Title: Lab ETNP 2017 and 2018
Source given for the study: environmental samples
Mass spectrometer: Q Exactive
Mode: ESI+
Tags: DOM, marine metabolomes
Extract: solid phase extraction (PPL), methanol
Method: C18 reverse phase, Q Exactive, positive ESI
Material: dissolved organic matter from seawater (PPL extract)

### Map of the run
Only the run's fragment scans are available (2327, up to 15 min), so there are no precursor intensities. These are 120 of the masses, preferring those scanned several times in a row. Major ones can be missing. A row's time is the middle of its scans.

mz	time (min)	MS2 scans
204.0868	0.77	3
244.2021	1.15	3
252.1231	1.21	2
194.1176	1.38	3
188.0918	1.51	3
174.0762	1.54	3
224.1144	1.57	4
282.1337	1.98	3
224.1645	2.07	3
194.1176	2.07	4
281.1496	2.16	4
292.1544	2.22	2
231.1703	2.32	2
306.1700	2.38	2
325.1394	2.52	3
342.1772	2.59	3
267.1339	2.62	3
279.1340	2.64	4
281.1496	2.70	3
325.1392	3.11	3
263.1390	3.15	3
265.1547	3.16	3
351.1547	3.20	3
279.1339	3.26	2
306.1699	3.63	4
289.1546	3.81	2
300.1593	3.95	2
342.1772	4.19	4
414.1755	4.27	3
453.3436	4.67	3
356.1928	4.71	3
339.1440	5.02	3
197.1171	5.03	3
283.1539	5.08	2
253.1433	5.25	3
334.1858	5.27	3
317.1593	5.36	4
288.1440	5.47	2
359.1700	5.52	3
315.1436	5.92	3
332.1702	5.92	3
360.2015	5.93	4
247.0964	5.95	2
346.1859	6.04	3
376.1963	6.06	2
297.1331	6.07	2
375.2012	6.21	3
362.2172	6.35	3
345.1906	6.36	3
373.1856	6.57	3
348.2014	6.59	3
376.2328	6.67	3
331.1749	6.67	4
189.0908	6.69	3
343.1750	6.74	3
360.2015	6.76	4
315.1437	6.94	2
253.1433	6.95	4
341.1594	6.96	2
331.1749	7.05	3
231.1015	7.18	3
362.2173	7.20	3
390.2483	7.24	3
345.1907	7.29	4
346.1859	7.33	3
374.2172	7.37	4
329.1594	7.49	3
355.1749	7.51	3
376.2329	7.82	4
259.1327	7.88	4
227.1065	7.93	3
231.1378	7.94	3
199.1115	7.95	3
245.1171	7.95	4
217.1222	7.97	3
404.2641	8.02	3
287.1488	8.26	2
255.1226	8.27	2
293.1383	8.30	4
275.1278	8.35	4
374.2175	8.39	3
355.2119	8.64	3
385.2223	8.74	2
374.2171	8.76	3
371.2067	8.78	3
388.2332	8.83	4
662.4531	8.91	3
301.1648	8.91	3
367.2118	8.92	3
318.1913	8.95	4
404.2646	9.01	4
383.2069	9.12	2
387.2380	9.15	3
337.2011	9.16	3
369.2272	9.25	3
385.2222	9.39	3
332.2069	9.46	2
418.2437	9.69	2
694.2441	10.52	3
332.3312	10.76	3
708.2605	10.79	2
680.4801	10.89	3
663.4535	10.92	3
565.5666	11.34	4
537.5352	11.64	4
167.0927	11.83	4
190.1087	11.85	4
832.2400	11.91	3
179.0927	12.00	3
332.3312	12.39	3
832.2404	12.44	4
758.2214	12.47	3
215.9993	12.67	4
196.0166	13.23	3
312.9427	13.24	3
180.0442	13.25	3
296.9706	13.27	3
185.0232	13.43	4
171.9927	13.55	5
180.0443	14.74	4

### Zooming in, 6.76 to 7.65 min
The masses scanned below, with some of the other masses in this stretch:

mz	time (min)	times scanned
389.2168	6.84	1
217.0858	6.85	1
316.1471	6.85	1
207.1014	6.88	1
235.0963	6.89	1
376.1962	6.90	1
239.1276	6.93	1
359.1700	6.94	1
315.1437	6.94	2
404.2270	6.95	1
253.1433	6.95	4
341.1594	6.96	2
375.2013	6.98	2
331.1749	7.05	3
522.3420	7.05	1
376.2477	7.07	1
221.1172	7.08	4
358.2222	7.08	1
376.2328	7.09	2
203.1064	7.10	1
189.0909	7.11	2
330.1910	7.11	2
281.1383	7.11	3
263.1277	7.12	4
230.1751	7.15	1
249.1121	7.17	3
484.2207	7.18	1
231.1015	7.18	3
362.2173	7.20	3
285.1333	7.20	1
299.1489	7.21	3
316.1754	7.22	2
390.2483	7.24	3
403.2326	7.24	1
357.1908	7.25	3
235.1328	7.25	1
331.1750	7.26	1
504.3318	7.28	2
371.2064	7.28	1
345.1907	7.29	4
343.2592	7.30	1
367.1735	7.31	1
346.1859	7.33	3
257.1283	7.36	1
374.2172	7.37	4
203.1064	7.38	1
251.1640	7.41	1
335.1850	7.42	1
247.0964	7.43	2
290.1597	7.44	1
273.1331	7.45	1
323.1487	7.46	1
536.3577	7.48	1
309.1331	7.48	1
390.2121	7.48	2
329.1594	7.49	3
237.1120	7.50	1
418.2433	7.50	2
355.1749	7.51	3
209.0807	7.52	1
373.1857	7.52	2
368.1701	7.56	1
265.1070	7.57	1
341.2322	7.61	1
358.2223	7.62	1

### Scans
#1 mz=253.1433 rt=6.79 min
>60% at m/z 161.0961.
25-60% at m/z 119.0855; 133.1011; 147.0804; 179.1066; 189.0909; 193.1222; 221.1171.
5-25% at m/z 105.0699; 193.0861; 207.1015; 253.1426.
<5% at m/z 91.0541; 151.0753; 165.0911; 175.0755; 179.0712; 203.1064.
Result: Ion formula C14H21O4+; adduct and structure open. Estimated probability 1.00.
Peaks:
253.1426: C14H21O4+ precursor
221.1171: C13H17O3+ loss of CH4O
207.1015: C12H15O3+ loss of C2H6O
203.1064: C13H15O2+
193.1222: C12H17O2+ loss of C2H4O2
193.0861: C11H13O3+ loss of C3H8O
189.0909: C12H13O2+
179.1066: C11H15O2+ loss of C3H6O2
179.0712: C10H11O3+ loss of C4H10O
175.0755: C11H11O2+
165.0911: C10H13O2+ loss of C4H8O2
161.0961: C11H13O+ loss of C3H8O3
147.0804: C10H11O+ loss of C4H10O3
133.1011: C10H13+ loss of C4H8O4
119.0855: C9H11+ loss of C5H10O4
105.0699: C8H9+ loss of C6H12O4
91.0541: C7H7+ loss of C7H14O4

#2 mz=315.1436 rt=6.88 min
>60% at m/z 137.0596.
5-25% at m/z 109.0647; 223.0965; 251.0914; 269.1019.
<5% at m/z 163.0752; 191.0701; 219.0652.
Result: Ion C15H23O7+, likely [M+H]+ of C15H22O7; structure open. Estimated probability 0.74.
Peaks:
269.1019: C13H17O6+ loss of C2H6O
251.0914: C13H15O5+
223.0965: C12H15O4+ loss of C3H8O3
219.0652: C12H11O4+
137.0596: C8H9O2+ loss of C7H14O5
109.0647: C7H9O+

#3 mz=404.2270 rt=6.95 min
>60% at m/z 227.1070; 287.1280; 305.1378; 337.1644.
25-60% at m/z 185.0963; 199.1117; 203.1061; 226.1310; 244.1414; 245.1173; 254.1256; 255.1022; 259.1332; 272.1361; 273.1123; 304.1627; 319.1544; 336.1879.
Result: Ion C19H34NO8+, likely [M+NH4]+ of C19H30O8; structure open. Estimated probability 0.93.
Peaks:
337.1644: C18H25O6+
319.1544: C18H23O5+
305.1378: C17H21O5+
287.1280: C17H19O4+
273.1123: C16H17O4+
259.1332: C16H19O3+
203.1061: C13H15O2+
199.1117: C14H15O+
185.0963: C13H13O+

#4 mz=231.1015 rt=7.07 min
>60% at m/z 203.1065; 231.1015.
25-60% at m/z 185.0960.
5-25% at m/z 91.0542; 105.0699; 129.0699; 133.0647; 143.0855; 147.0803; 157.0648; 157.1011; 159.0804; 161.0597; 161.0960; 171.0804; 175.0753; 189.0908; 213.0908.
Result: Ion formula C14H15O3+; adduct and structure open. Estimated probability 1.00.
Peaks:
231.1015: C14H15O3+ precursor
213.0908: C14H13O2+ loss of H2O
203.1065: C13H15O2+ loss of CO
189.0908: C12H13O2+ loss of C2H2O
185.0960: C13H13O+ loss of CH2O2
175.0753: C11H11O2+ loss of C3H4O
171.0804: C12H11O+ loss of C2H4O2
161.0960: C11H13O+ loss of C3H2O2
161.0597: C10H9O2+ loss of C4H6O
159.0804: C11H11O+ loss of C3H4O2
157.1011: C12H13+ loss of C2H2O3
157.0648: C11H9O+ loss of C3H6O2
147.0803: C10H11O+ loss of C4H4O2
143.0855: C11H11+ loss of C3H4O3
133.0647: C9H9O+ loss of C5H6O2
129.0699: C10H9+ loss of C4H6O3
105.0699: C8H9+ loss of C6H6O3
91.0542: C7H7+ loss of C7H8O3

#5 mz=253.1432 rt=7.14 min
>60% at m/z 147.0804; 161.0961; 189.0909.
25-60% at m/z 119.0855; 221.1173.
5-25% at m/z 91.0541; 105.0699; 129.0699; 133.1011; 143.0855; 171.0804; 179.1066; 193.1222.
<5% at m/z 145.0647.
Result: Ion formula C14H21O4+; adduct and structure open. Estimated probability 1.00.
Peaks:
221.1173: C13H17O3+ loss of CH4O
193.1222: C12H17O2+ loss of C2H4O2
189.0909: C12H13O2+
179.1066: C11H15O2+ loss of C3H6O2
171.0804: C12H11O+
161.0961: C11H13O+ loss of C3H8O3
147.0804: C10H11O+ loss of C4H10O3
143.0855: C11H11+
133.1011: C10H13+ loss of C4H8O4
129.0699: C10H9+
119.0855: C9H11+ loss of C5H10O4
105.0699: C8H9+ loss of C6H12O4
91.0541: C7H7+ loss of C7H14O4

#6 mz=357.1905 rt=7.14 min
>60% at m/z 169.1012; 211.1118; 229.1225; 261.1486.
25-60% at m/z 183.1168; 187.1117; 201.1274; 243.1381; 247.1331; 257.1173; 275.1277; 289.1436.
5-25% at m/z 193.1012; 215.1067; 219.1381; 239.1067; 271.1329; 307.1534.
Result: Ion C18H29O7+, likely [M+H]+ of C18H28O7; structure open. Estimated probability 0.99.
Peaks:
307.1534: C17H23O5+
289.1436: C17H21O4+
275.1277: C16H19O4+
271.1329: C17H19O3+
261.1486: C16H21O3+
257.1173: C16H17O3+
247.1331: C15H19O3+
243.1381: C16H19O2+
239.1067: C16H15O2+
229.1225: C15H17O2+
219.1381: C14H19O2+ loss of C4H10O5
211.1118: C15H15O+
193.1012: C15H13+
187.1117: C13H15O+
183.1168: C14H15+
169.1012: C13H13+

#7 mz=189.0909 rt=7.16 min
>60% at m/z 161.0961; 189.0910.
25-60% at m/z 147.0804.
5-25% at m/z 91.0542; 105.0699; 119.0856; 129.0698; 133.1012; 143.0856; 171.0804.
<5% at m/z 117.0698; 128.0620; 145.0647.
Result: Ion formula C12H13O2+; adduct and structure open. Estimated probability 1.00.
Peaks:
189.0910: C12H13O2+ precursor
171.0804: C12H11O+ loss of H2O
161.0961: C11H13O+ loss of CO
147.0804: C10H11O+ loss of C2H2O
145.0647: C10H9O+ loss of C2H4O
143.0856: C11H11+ loss of CH2O2
133.1012: C10H13+ loss of C2O2
129.0698: C10H9+ loss of C2H4O2
119.0856: C9H11+ loss of C3H2O2
117.0698: C9H9+ loss of C3H4O2
105.0699: C8H9+ loss of C4H4O2
91.0542: C7H7+ loss of C5H6O2

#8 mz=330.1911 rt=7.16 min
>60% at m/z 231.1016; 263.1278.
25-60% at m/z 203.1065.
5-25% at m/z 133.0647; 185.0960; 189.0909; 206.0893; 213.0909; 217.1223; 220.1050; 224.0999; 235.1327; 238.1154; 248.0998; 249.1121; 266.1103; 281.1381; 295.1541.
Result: Ion C16H28NO6+, likely [M+NH4]+ of C16H24O6; structure open. Estimated probability 0.97.
Peaks:
295.1541: C16H23O5+ loss of H2O + NH3
281.1381: C15H21O5+
263.1278: C15H19O4+
249.1121: C14H17O4+
235.1327: C14H19O3+
231.1016: C14H15O3+
217.1223: C14H17O2+
213.0909: C14H13O2+
203.1065: C13H15O2+
185.0960: C13H13O+
133.0647: C9H9O+

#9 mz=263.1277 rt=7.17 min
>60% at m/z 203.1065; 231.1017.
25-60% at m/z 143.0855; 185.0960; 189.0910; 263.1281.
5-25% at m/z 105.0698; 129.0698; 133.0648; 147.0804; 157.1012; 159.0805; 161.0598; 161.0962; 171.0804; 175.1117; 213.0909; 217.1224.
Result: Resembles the [M+H]+ spectrum of Deoxynivalenol (CC1=CC2OC3C(O)CC(C)(C34CO4)C2(CO)C(O)C1=O, m/z 297.1333); the precursor differs by -H2O2. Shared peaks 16, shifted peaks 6. Ion C15H19O4+, neutral C15H18O4. The scaffold is a hypothesis.
Peaks:
263.1281: C15H19O4+ precursor
231.1017: C14H15O3+ loss of CH4O
213.0909: C14H13O2+
203.1065: C13H15O2+ loss of C2H4O2
189.0910: C12H13O2+ loss of C3H6O2
185.0960: C13H13O+ loss of C2H6O3
175.1117: C12H15O+ loss of C3H4O3
161.0962: C11H13O+ loss of C4H6O3
161.0598: C10H9O2+ loss of C5H10O2
157.1012: C12H13+ loss of C3H6O4
143.0855: C11H11+ loss of C4H8O4
129.0698: C10H9+ loss of C5H10O4
105.0698: C8H9+ loss of C7H10O4

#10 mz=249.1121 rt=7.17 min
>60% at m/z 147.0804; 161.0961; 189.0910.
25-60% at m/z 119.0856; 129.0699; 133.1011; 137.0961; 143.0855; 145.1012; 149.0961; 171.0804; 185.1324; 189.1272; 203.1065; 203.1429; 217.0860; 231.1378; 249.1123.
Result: Ion formula C14H17O4+; adduct and structure open. Estimated probability 1.00.
Peaks:
249.1123: C14H17O4+ precursor
217.0860: C13H13O3+ loss of CH4O
203.1065: C13H15O2+ loss of CH2O2
189.0910: C12H13O2+ loss of C2H4O2
171.0804: C12H11O+ loss of C2H6O3
161.0961: C11H13O+ loss of C3H4O3
149.0961: C10H13O+ loss of C4H4O3
147.0804: C10H11O+ loss of C4H6O3
145.1012: C11H13+ loss of C3H4O4
143.0855: C11H11+ loss of C3H6O4
137.0961: C9H13O+ loss of C5H4O3
133.1011: C10H13+ loss of C4H4O4
129.0699: C10H9+ loss of C4H8O4
119.0856: C9H11+ loss of C5H6O4

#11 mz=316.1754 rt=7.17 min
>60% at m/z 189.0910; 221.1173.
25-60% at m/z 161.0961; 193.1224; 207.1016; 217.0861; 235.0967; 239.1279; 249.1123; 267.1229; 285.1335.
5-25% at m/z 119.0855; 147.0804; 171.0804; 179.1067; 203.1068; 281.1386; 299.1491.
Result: Ion C15H26NO6+, likely [M+NH4]+ of C15H22O6; structure open. Estimated probability 0.99.
Peaks:
299.1491: C15H23O6+ loss of NH3
285.1335: C14H21O6+ loss of CH5N
281.1386: C15H21O5+ loss of H2O + NH3
267.1229: C14H19O5+
249.1123: C14H17O4+
239.1279: C13H19O4+ loss of C2H7NO2
235.0967: C13H15O4+
221.1173: C13H17O3+
217.0861: C13H13O3+
207.1016: C12H15O3+
203.1068: C13H15O2+
193.1224: C12H17O2+ loss of C3H9NO4
189.0910: C12H13O2+
179.1067: C11H15O2+ loss of C4H11NO4
171.0804: C12H11O+
161.0961: C11H13O+
147.0804: C10H11O+
119.0855: C9H11+ loss of C6H15NO6

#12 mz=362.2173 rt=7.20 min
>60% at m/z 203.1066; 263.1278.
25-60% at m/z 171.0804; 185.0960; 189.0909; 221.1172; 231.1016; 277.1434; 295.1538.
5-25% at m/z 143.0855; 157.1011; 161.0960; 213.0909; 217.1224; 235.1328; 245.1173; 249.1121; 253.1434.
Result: Ion C17H32NO7+, likely [M+NH4]+ of C17H28O7; structure open. Estimated probability 0.97.
Peaks:
295.1538: C16H23O5+
277.1434: C16H21O4+
263.1278: C15H19O4+
253.1434: C14H21O4+
249.1121: C14H17O4+
245.1173: C15H17O3+
235.1328: C14H19O3+
231.1016: C14H15O3+
217.1224: C14H17O2+
189.0909: C12H13O2+
185.0960: C13H13O+
171.0804: C12H11O+
161.0960: C11H13O+
157.1011: C12H13+
143.0855: C11H11+

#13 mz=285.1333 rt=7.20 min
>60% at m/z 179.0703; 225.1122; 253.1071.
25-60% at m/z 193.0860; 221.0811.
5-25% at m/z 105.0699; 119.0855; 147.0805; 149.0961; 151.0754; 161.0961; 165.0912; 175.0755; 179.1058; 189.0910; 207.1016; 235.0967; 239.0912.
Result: Ion formula C14H21O6+; adduct and structure open. Estimated probability 1.00.
Peaks:
253.1071: C13H17O5+ loss of CH4O
239.0912: C12H15O5+ loss of C2H6O
235.0967: C13H15O4+
225.1122: C12H17O4+ loss of C2H4O2
221.0811: C12H13O4+
207.1016: C12H15O3+ loss of C2H6O3
193.0860: C11H13O3+ loss of C3H8O3
189.0910: C12H13O2+
179.1058: C11H15O2+ loss of C3H6O4
179.0703: C10H11O3+ loss of C4H10O3
175.0755: C11H11O2+
165.0912: C10H13O2+ loss of C4H8O4
161.0961: C11H13O+ loss of C3H8O5
151.0754: C9H11O2+ loss of C5H10O4
149.0961: C10H13O+ loss of C4H8O5
147.0805: C10H11O+ loss of C4H10O5
119.0855: C9H11+ loss of C5H10O6
105.0699: C8H9+ loss of C6H12O6

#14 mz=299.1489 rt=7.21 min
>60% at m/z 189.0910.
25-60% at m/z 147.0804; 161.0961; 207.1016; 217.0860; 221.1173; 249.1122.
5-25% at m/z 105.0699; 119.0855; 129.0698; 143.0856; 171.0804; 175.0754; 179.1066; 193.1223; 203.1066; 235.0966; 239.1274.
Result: Ion formula C15H23O6+; adduct and structure open. Estimated probability 1.00.
Peaks:
249.1122: C14H17O4+
239.1274: C13H19O4+ loss of C2H4O2
235.0966: C13H15O4+
221.1173: C13H17O3+ loss of C2H6O3
217.0860: C13H13O3+
207.1016: C12H15O3+ loss of C3H8O3
203.1066: C13H15O2+
193.1223: C12H17O2+ loss of C3H6O4
189.0910: C12H13O2+
179.1066: C11H15O2+ loss of C4H8O4
171.0804: C12H11O+
161.0961: C11H13O+ loss of C4H10O5
147.0804: C10H11O+ loss of C5H12O5
143.0856: C11H11+
129.0698: C10H9+
119.0855: C9H11+ loss of C6H12O6
105.0699: C8H9+ loss of C7H14O6

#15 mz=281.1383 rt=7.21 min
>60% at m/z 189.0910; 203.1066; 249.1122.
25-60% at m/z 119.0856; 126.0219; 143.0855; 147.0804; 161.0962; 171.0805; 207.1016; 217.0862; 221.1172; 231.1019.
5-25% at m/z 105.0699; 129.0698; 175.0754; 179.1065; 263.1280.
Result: Ion formula C15H21O5+; adduct and structure open. Estimated probability 1.00.
Peaks:
263.1280: C15H19O4+ loss of H2O
249.1122: C14H17O4+ loss of CH4O
231.1019: C14H15O3+
221.1172: C13H17O3+ loss of C2H4O2
217.0862: C13H13O3+
207.1016: C12H15O3+ loss of C3H6O2
203.1066: C13H15O2+ loss of C2H6O3
189.0910: C12H13O2+ loss of C3H8O3
179.1065: C11H15O2+ loss of C4H6O3
175.0754: C11H11O2+ loss of C4H10O3
171.0805: C12H11O+
161.0962: C11H13O+ loss of C4H8O4
147.0804: C10H11O+ loss of C5H10O4
143.0855: C11H11+ loss of C4H10O5
129.0698: C10H9+ loss of C5H12O5
119.0856: C9H11+ loss of C6H10O5
105.0699: C8H9+ loss of C7H12O5

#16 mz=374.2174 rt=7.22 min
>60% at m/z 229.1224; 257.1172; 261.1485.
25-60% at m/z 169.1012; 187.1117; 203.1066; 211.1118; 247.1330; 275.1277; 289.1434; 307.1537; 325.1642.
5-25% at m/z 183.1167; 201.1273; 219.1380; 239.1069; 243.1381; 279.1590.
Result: Ion C18H32NO7+, likely [M+NH4]+ of C18H28O7; structure open. Estimated probability 1.00.
Peaks:
325.1642: C17H25O6+
307.1537: C17H23O5+
289.1434: C17H21O4+
279.1590: C16H23O4+
275.1277: C16H19O4+
261.1485: C16H21O3+
257.1172: C16H17O3+
247.1330: C15H19O3+
243.1381: C16H19O2+
229.1224: C15H17O2+
211.1118: C15H15O+
203.1066: C13H15O2+
201.1273: C14H17O+
187.1117: C13H15O+
183.1167: C14H15+
169.1012: C13H13+

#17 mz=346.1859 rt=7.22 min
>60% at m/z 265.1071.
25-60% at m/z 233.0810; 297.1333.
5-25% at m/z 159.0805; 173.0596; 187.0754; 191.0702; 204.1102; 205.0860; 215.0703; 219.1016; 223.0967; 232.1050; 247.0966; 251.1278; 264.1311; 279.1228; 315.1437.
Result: Ion C16H28NO7+, likely [M+NH4]+ of C16H24O7; structure open. Estimated probability 0.96.
Peaks:
315.1437: C15H23O7+ loss of CH5N
297.1333: C15H21O6+
279.1228: C15H19O5+
265.1071: C14H17O5+
251.1278: C14H19O4+
247.0966: C14H15O4+
233.0810: C13H13O4+
219.1016: C13H15O3+
215.0703: C13H11O3+
187.0754: C12H11O2+
173.0596: C11H9O2+
159.0805: C11H11O+

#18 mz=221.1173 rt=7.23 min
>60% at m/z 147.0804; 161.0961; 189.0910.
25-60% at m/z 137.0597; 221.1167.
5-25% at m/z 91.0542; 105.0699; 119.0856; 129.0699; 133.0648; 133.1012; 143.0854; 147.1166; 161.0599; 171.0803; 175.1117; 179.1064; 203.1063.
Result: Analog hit: Methyl jasmonate | CCC=CCC1C(=O)CCC1CC(=O)OC | [M+H]+ | delta -4.0313 | -H4. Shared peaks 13, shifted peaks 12. That gives C13H16O3 ([M+H]+). Treat the relationship as a lead only.
Peaks:
221.1167: C13H17O3+ precursor
203.1063: C13H15O2+ loss of H2O
189.0910: C12H13O2+ loss of CH4O
175.1117: C12H15O+ loss of CH2O2
171.0803: C12H11O+
161.0961: C11H13O+ loss of C2H4O2
161.0599: C10H9O2+ loss of C3H8O
147.1166: C11H15+ loss of C2H2O3
147.0804: C10H11O+ loss of C3H6O2
143.0854: C11H11+ loss of C2H6O3
137.0597: C8H9O2+ loss of C5H8O
133.1012: C10H13+ loss of C3H4O3
129.0699: C10H9+ loss of C3H8O3
119.0856: C9H11+ loss of C4H6O3
105.0699: C8H9+ loss of C5H8O3
91.0542: C7H7+ loss of C6H10O3

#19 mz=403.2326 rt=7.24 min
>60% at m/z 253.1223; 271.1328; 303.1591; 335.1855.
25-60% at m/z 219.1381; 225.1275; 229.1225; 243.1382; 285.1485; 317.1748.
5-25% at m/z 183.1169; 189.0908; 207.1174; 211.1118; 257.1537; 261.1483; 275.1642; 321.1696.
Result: Ion C20H35O8+, likely [M+H]+ of C20H34O8; structure open. Estimated probability 0.84.
Peaks:
335.1855: C19H27O5+
321.1696: C18H25O5+
317.1748: C19H25O4+
303.1591: C18H23O4+
285.1485: C18H21O3+
275.1642: C17H23O3+
271.1328: C17H19O3+
257.1537: C17H21O2+
219.1381: C14H19O2+
211.1118: C15H15O+
207.1174: C16H15+
189.0908: C12H13O2+
183.1169: C14H15+

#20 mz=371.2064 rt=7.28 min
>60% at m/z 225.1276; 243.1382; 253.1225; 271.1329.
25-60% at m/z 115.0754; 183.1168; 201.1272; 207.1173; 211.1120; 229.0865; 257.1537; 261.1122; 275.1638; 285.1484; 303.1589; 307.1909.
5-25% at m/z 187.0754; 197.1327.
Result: Ion C19H31O7+, likely [M+H]+ of C19H30O7; structure open. Estimated probability 0.82.
Peaks:
307.1909: C18H27O4+ loss of CH2O2 + H2O
303.1589: C18H23O4+
285.1484: C18H21O3+
275.1638: C17H23O3+
271.1329: C17H19O3+
257.1537: C17H21O2+
253.1225: C17H17O2+
243.1382: C16H19O2+
225.1276: C16H17O+
207.1173: C16H15+
201.1272: C14H17O+
197.1327: C15H17+
187.0754: C12H11O2+
183.1168: C14H15+
115.0754: C6H11O2+

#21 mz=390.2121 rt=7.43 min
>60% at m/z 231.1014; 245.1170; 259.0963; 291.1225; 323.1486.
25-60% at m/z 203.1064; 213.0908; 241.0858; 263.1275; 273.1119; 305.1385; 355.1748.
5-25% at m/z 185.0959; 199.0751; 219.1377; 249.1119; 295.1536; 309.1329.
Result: Ion C18H32NO8+, likely [M+NH4]+ of C18H28O8; structure open. Estimated probability 0.93.
Peaks:
355.1748: C18H27O7+ loss of H2O + NH3
323.1486: C17H23O6+
309.1329: C16H21O6+
305.1385: C17H21O5+
295.1536: C16H23O5+
291.1225: C16H19O5+
273.1119: C16H17O4+
263.1275: C15H19O4+
259.0963: C15H15O4+
245.1170: C15H17O3+
213.0908: C14H13O2+
203.1064: C13H15O2+
199.0751: C13H11O2+
185.0959: C13H13O+

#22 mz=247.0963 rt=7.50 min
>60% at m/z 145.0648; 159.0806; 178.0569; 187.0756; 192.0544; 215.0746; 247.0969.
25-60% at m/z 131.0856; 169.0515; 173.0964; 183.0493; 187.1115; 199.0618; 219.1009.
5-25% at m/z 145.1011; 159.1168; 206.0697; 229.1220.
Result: Best ion formula, uncertain: C14H15O4+. Estimated probability 0.79.
Peaks:
247.0969: C14H15O4+ precursor
219.1009: C13H15O3+ loss of CO
187.0756: C12H11O2+ loss of C2H4O2
173.0964: C12H13O+ loss of C2H2O3
159.1168: C12H15+ loss of C2O4
159.0806: C11H11O+ loss of C3H4O3
145.1011: C11H13+ loss of C3H2O4
145.0648: C10H9O+ loss of C4H6O3
131.0856: C10H11+ loss of C4H4O4

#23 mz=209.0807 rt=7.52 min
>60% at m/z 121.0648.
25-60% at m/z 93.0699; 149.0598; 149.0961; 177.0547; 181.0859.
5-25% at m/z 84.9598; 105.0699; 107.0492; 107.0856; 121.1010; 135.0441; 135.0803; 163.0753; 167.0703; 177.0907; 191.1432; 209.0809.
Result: Ion formula C11H13O4+; adduct and structure open. Estimated probability 1.00.
Peaks:
209.0809: C11H13O4+ precursor
181.0859: C10H13O3+ loss of CO
177.0547: C10H9O3+ loss of CH4O
167.0703: C9H11O3+ loss of C2H2O
163.0753: C10H11O2+ loss of CH2O2
149.0598: C9H9O2+ loss of C2H4O2
135.0803: C9H11O+ loss of C2H2O3
135.0441: C8H7O2+ loss of C3H6O2
121.1010: C9H13+ loss of C2O4
121.0648: C8H9O+ loss of C3H4O3
107.0856: C8H11+ loss of C3H2O4
107.0492: C7H7O+ loss of C4H6O3
105.0699: C8H9+ loss of C3H4O4
93.0699: C7H9+ loss of C4H4O4

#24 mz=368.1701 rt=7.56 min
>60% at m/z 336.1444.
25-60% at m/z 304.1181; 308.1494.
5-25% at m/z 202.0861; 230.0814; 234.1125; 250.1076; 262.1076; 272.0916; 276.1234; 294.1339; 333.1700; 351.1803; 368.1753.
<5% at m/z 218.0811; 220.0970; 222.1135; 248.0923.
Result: Ion C18H26NO7+, likely [M+H]+ of C18H25NO7; structure open. Estimated probability 0.84.
Peaks:
336.1444: C17H22NO6+ loss of CH4O
308.1494: C16H22NO5+ loss of C2H4O2
304.1181: C16H18NO5+
294.1339: C15H20NO5+ loss of C3H6O2
276.1234: C15H18NO4+ loss of C3H8O3
272.0916: C15H14NO4+
262.1076: C14H16NO4+ loss of C4H10O3
250.1076: C13H16NO4+ loss of C5H10O3
248.0923: C13H14NO4+ loss of C5H12O3
234.1125: C13H16NO3+ loss of C5H10O4
220.0970: C12H14NO3+ loss of C6H12O4
218.0811: C12H12NO3+ loss of C6H14O4
202.0861: C12H12NO2+ loss of C6H14O5

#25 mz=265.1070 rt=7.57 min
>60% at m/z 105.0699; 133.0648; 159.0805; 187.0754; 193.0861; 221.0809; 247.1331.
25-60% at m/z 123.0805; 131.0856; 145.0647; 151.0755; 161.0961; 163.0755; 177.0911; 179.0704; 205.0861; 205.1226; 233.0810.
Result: Ion formula C14H17O5+; adduct and structure open. Estimated probability 1.00.
Peaks:
233.0810: C13H13O4+ loss of CH4O
221.0809: C12H13O4+ loss of C2H4O
205.0861: C12H13O3+ loss of C2H4O2
193.0861: C11H13O3+ loss of C3H4O2
187.0754: C12H11O2+ loss of C2H6O3
179.0704: C10H11O3+ loss of C4H6O2
177.0911: C11H13O2+ loss of C3H4O3
163.0755: C10H11O2+ loss of C4H6O3
161.0961: C11H13O+ loss of C3H4O4
159.0805: C11H11O+ loss of C3H6O4
151.0755: C9H11O2+ loss of C5H6O3
145.0647: C10H9O+ loss of C4H8O4
133.0648: C9H9O+ loss of C5H8O4
131.0856: C10H11+ loss of C4H6O5
123.0805: C8H11O+ loss of C6H6O4
105.0699: C8H9+ loss of C6H8O5

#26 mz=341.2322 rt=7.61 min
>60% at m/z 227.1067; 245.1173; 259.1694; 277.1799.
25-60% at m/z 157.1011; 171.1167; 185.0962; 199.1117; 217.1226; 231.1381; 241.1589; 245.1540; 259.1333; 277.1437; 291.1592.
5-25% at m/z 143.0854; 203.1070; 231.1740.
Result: Best ion formula, uncertain: C19H33O5+. This ion alone may not settle the call. Some main peaks are unassigned, so the spectrum may be mixed.

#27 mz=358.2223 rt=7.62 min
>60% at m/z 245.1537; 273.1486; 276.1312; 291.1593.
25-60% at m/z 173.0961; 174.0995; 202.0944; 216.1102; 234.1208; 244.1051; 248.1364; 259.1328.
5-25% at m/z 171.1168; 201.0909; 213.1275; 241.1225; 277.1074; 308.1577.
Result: Ion C18H32NO6+, likely [M+NH4]+ of C18H28O6; structure open. Some main peaks are unassigned, so the spectrum may be mixed.

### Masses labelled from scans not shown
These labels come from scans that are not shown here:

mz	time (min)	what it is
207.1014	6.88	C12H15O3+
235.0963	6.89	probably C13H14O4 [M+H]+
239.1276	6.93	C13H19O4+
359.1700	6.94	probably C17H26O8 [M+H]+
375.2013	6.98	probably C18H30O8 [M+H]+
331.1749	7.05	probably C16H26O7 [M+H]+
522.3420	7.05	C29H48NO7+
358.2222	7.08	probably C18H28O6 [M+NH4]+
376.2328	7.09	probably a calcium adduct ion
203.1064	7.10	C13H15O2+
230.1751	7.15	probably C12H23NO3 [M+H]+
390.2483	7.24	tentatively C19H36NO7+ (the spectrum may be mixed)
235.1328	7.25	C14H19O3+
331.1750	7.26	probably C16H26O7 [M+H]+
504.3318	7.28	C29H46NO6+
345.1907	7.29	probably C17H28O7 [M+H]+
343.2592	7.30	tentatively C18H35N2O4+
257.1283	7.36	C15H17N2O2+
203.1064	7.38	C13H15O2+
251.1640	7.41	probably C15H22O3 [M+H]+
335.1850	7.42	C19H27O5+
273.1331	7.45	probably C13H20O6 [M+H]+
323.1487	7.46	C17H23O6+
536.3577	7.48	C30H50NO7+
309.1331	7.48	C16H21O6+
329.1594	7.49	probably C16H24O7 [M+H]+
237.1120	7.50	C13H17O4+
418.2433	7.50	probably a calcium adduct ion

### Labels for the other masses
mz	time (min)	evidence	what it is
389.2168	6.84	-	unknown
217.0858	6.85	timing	probably [M+H-H2O]+ of the molecule that gives 235.0963 (C13H14O4)
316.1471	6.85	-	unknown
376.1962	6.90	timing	probably [M+NH4]+ of the molecule that gives 359.1700 (C17H26O8)
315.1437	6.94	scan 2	probably C15H22O7 [M+H]+
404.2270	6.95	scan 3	probably C19H30O8 [M+NH4]+
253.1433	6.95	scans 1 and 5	C14H21O4+
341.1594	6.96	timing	probably [M+H-H2O]+ of the molecule that gives 359.1700 (C17H26O8)
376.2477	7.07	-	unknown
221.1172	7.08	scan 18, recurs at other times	probably C13H16O3 [M+H]+ (perhaps background, or a peak's tail)
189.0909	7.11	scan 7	C12H13O2+
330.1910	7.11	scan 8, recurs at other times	probably C16H24O6 [M+NH4]+ (perhaps background, or a peak's tail)
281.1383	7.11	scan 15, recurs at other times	C15H21O5+ (perhaps background, or a peak's tail)
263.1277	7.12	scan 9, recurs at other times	probably C15H18O4 [M+H]+ (perhaps background, or a peak's tail)
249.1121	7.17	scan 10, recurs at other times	C14H17O4+ (perhaps background, or a peak's tail)
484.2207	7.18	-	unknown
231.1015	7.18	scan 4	C14H15O3+
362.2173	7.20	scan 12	probably C17H28O7 [M+NH4]+
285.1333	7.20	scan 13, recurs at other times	C14H21O6+ (perhaps background, or a peak's tail)
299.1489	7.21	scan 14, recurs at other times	C15H23O6+ (perhaps background, or a peak's tail)
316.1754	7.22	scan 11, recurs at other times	probably C15H22O6 [M+NH4]+ (perhaps background, or a peak's tail)
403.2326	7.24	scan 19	probably C20H34O8 [M+H]+
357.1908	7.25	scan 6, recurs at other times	probably C18H28O7 [M+H]+ (perhaps background, or a peak's tail)
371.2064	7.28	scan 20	probably C19H30O7 [M+H]+
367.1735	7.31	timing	probably [M+Na]+ of the molecule that gives 345.1907 (C17H28O7)
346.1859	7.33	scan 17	probably C16H24O7 [M+NH4]+
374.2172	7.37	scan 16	probably C18H28O7 [M+NH4]+
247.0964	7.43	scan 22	tentatively C14H15O4+
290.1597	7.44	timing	probably [M+NH4]+ of the molecule that gives 273.1331 (C13H20O6)
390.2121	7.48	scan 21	probably C18H28O8 [M+NH4]+
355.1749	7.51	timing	probably [M+H-H2O]+ of the molecule that gives 390.2121 (C18H28O8)
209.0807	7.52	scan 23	C11H13O4+
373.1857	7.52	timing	probably [M+H]+ of the molecule that gives 390.2121 (C18H28O8)
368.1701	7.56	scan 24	probably C18H25NO7 [M+H]+
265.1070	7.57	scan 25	C14H17O5+
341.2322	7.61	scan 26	tentatively C19H33O5+ (the spectrum may be mixed)
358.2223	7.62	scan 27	probably C18H28O6 [M+NH4]+ (the spectrum may be mixed)

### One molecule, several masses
- At 6.89 min, 2 masses probably come from one molecule, C13H14O4: 235.0963 [M+H]+ and 217.0858 [M+H-H2O]+.
- At 6.94 min, 3 masses probably come from one molecule, C17H26O8: 359.1700 [M+H]+, 376.1962 [M+NH4]+ and 341.1594 [M+H-H2O]+.
- At 7.29 min, 2 masses probably come from one molecule, C17H28O7: 345.1907 [M+H]+ and 367.1735 [M+Na]+.
- At 7.45 min, 2 masses probably come from one molecule, C13H20O6: 273.1331 [M+H]+ and 290.1597 [M+NH4]+.
- At 7.48 min, 3 masses probably come from one molecule, C18H28O8: 390.2121 [M+NH4]+, 373.1857 [M+H]+ and 355.1749 [M+H-H2O]+.